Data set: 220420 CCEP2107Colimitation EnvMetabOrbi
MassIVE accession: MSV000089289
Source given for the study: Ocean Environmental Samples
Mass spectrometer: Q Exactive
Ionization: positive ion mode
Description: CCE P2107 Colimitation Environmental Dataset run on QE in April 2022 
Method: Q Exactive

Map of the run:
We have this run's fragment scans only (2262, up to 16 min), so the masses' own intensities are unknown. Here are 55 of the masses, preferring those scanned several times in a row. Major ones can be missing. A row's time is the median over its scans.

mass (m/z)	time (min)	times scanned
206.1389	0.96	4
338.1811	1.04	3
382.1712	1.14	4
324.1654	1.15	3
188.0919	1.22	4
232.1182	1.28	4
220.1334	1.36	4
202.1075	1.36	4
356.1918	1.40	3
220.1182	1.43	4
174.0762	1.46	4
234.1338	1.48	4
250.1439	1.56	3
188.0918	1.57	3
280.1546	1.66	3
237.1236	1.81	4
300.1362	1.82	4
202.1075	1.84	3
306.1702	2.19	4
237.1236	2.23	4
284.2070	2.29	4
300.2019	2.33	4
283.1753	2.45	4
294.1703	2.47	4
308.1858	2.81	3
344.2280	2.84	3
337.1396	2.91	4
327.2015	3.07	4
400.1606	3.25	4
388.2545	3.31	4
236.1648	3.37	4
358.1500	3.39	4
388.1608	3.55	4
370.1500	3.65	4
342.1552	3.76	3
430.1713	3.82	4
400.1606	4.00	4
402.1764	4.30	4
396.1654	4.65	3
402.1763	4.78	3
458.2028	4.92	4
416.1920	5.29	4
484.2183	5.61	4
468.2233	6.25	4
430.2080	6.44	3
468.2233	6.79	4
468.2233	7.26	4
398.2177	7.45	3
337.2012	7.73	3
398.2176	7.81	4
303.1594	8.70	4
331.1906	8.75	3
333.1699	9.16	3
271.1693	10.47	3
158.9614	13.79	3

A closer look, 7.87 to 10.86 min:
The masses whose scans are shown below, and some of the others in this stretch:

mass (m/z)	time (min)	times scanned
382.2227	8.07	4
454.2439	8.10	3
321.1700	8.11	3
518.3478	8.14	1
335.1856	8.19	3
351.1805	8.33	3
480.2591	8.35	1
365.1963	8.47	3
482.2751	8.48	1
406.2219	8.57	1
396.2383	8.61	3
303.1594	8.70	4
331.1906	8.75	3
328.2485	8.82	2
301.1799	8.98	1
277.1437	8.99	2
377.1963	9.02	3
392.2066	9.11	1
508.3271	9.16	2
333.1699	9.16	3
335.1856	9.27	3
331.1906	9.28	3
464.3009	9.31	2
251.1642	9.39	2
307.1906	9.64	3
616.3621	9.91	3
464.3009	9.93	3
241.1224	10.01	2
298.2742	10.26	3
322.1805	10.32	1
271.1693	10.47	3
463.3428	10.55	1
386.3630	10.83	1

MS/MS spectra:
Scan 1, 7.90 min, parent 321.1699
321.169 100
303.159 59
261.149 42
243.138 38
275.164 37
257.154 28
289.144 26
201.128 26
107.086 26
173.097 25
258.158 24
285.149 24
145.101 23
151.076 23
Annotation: The ion is C18H25O5+. Confidence 1.00.
Fragment ions:
321.169 = C18H25O5+ precursor
303.159 = C18H23O4+ (H2O lost)
289.144 = C17H21O4+ (CH4O lost)
285.149 = C18H21O3+ (2 H2O lost)
275.164 = C17H23O3+ (CH2O2 lost)
261.149 = C16H21O3+ (C2H4O2 lost)
257.154 = C17H21O2+ (CH2O2 + H2O lost)
243.138 = C16H19O2+ (C2H6O3 lost)
201.128 = C14H17O+ (C4H8O4 lost)
173.097 = C12H13O+ (C6H12O4 lost)
151.076 = C9H11O2+ (C9H14O3 lost)
107.086 = C8H11+

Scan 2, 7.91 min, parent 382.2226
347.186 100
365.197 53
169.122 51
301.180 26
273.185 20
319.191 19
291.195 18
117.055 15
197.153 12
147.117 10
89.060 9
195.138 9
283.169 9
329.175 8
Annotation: Ion C20H32NO6+, likely [M+NH4]+ of C20H28O6; structure open. Confidence 0.97.
Fragment ions:
365.197 = C20H29O6+ (NH3 lost)
347.186 = C20H27O5+ (H2O + NH3 lost)
329.175 = C20H25O4+ (2 H2O + NH3 lost)
319.191 = C19H27O4+ (CH5NO2 lost)
301.180 = C19H25O3+
291.195 = C18H27O3+ (C2H5NO3 lost)
283.169 = C19H23O2+
273.185 = C18H25O2+ (C2H7NO4 lost)
197.153 = C12H21O2+ (C8H11NO4 lost)
195.138 = C12H19O2+ (C8H13NO4 lost)
169.122 = C10H17O2+
147.117 = C11H15+
117.055 = C5H9O3+
89.060 = C4H9O2+

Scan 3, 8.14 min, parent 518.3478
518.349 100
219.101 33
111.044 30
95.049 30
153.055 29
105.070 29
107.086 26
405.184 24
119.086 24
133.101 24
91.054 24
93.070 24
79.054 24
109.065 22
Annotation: The ion is C30H48NO6+. Confidence 0.98.
Fragment ions:
518.349 = C30H48NO6+ precursor
219.101 = C13H15O3+
153.055 = C8H9O3+
133.101 = C10H13+
119.086 = C9H11+
111.044 = C6H7O2+
109.065 = C7H9O+
107.086 = C8H11+
105.070 = C8H9+
95.049 = C6H7O+
93.070 = C7H9+
91.054 = C7H7+
79.054 = C6H7+

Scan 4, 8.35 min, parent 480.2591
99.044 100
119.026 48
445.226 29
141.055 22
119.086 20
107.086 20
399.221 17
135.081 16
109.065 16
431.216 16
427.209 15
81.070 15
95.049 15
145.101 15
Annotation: Ion C25H38NO8+, likely [M+NH4]+ of C25H34O8; structure open. Confidence 0.95.
Fragment ions:
141.055 = C7H9O3+
135.081 = C9H11O+
119.086 = C9H11+
109.065 = C7H9O+
107.086 = C8H11+
99.044 = C5H7O2+
95.049 = C6H7O+
81.070 = C6H9+

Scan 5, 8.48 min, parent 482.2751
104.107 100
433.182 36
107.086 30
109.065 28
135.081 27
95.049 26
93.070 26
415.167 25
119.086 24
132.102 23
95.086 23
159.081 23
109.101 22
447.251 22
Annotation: Best ion formula, uncertain: C25H40NO8+. This ion alone may not settle the call. Confidence 0.79.
Fragment ions:
159.081 = C11H11O+
135.081 = C9H11O+
132.102 = C6H14NO2+
119.086 = C9H11+
109.101 = C8H13+
109.065 = C7H9O+
107.086 = C8H11+
104.107 = C5H14NO+
95.086 = C7H11+
95.049 = C6H7O+
93.070 = C7H9+

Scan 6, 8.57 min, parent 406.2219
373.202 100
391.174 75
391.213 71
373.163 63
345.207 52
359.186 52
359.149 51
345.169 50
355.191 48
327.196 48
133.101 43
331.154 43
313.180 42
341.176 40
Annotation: Ion C22H32NO6+, likely [M+NH4]+ of C22H28O6; structure open. This scan alone may not settle the call. Confidence 0.87.
Fragment ions:
359.186 = C21H27O5+ (CH5NO lost)
345.207 = C21H29O4+ (CH3NO2 lost)
341.176 = C21H25O4+
331.154 = C19H23O5+ (C3H9NO lost)
327.196 = C21H27O3+ (CH5NO3 lost)
313.180 = C20H25O3+ (C2H7NO3 lost)
133.101 = C10H13+

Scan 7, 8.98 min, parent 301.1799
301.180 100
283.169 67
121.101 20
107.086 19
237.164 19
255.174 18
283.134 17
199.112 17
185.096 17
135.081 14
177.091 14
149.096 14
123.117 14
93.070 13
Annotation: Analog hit: 3,8,12,16-tetramethyl-7,18-dioxatricyclo[13.3.0.06,8]octadeca-2,11,15-trien-17-one | CC1=CCCC2(C)OC2CCC(C)=CC2OC(=O)C(C)=C2CC1 | [M+H]+ | delta -16.0313 | -CH4. That gives C19H24O3 ([M+H]+). Treat the relationship as a lead only.
Fragment ions:
301.180 = C19H25O3+ precursor
283.169 = C19H23O2+ (H2O lost)
255.174 = C18H23O+ (CH2O2 lost)
237.164 = C18H21+ (CH2O2 + H2O lost)
185.096 = C13H13O+ (C6H12O2 lost)
177.091 = C11H13O2+ (C8H12O lost)
149.096 = C10H13O+ (C9H12O2 lost)
135.081 = C9H11O+ (C10H14O2 lost)
121.101 = C9H13+ (C10H12O3 lost)
107.086 = C8H11+ (C11H14O3 lost)
93.070 = C7H9+

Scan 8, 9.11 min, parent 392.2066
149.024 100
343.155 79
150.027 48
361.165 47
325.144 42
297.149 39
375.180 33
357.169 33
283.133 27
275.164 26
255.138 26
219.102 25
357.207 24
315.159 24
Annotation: Ion C21H30NO6+, likely [M+NH4]+ of C21H26O6; structure open. Confidence 0.93.
Fragment ions:
375.180 = C21H27O6+ (NH3 lost)
361.165 = C20H25O6+ (CH5N lost)
357.169 = C21H25O5+ (H2O + NH3 lost)
343.155 = C20H23O5+
325.144 = C20H21O4+
315.159 = C19H23O4+ (C2H7NO2 lost)
297.149 = C19H21O3+
283.133 = C18H19O3+
275.164 = C17H23O3+ (C4H7NO3 lost)
255.138 = C17H19O2+ (C4H11NO4 lost)
219.102 = C13H15O3+ (C8H15NO3 lost)
149.024 = C8H5O3+

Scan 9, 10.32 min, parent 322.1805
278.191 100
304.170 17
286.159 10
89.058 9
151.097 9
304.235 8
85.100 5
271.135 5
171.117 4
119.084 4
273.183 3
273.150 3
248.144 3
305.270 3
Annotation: Best ion formula, uncertain: C21H24NO2+. This ion alone may not settle the call. Confidence 0.57.
Fragment ions:
304.170 = C21H22NO+ (H2O lost)
286.159 = C21H20N+ (2 H2O lost)
278.191 = C20H24N+ (CO2 lost)

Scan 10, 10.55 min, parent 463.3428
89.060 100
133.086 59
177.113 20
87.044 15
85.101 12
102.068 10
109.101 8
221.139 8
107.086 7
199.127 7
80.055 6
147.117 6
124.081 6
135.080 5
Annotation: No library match. No formula scored well. Fragments with one fitting formula: 147.117 C11H15+, 135.080 C9H11O+, 133.086 C6H13O3+, 109.101 C8H13+, 107.086 C8H11+, 89.060 C4H9O2+, 87.044 C4H7O2+, 85.101 C6H13+. Often a marker: 133.086 (polyethylene glycol unit), 89.060 (polyethylene glycol unit); isomers are possible.

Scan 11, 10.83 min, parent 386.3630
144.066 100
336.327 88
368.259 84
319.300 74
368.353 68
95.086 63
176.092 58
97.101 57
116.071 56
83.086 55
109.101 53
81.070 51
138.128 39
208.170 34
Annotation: Ion C23H48NO3+, likely [M+H]+ of C23H47NO3; structure open. Confidence 0.83.
Fragment ions:
368.353 = C23H46NO2+ (H2O lost)
336.327 = C22H42NO+
319.300 = C22H39O+
208.170 = C13H22NO+
138.128 = C9H16N+
116.071 = C5H10NO2+
109.101 = C8H13+
97.101 = C7H13+
95.086 = C7H11+
83.086 = C6H11+
81.070 = C6H9+

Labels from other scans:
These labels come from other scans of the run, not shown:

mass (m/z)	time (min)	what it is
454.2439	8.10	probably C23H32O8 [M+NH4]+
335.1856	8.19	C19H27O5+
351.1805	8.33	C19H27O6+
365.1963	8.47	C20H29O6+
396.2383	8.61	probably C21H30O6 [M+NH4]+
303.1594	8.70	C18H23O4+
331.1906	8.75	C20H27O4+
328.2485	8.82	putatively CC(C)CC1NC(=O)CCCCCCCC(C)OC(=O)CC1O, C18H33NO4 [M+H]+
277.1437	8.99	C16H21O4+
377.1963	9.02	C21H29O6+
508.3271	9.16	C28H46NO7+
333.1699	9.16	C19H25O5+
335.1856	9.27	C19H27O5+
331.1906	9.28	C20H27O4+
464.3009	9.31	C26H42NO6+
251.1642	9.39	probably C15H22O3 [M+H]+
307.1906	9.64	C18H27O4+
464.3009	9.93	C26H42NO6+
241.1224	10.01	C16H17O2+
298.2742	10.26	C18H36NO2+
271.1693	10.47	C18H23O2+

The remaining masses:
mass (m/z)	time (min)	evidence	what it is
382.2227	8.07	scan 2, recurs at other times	probably C20H28O6 [M+NH4]+ (perhaps background, or a peak's tail)
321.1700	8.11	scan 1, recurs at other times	C18H25O5+ (perhaps background, or a peak's tail)
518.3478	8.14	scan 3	C30H48NO6+
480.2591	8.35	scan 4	probably C25H34O8 [M+NH4]+
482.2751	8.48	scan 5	tentatively C25H40NO8+
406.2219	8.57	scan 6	probably C22H28O6 [M+NH4]+
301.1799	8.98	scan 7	probably C19H24O3 [M+H]+
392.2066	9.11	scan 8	probably C21H26O6 [M+NH4]+
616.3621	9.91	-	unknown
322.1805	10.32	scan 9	tentatively C21H24NO2+
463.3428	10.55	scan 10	unknown
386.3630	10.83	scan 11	probably C23H47NO3 [M+H]+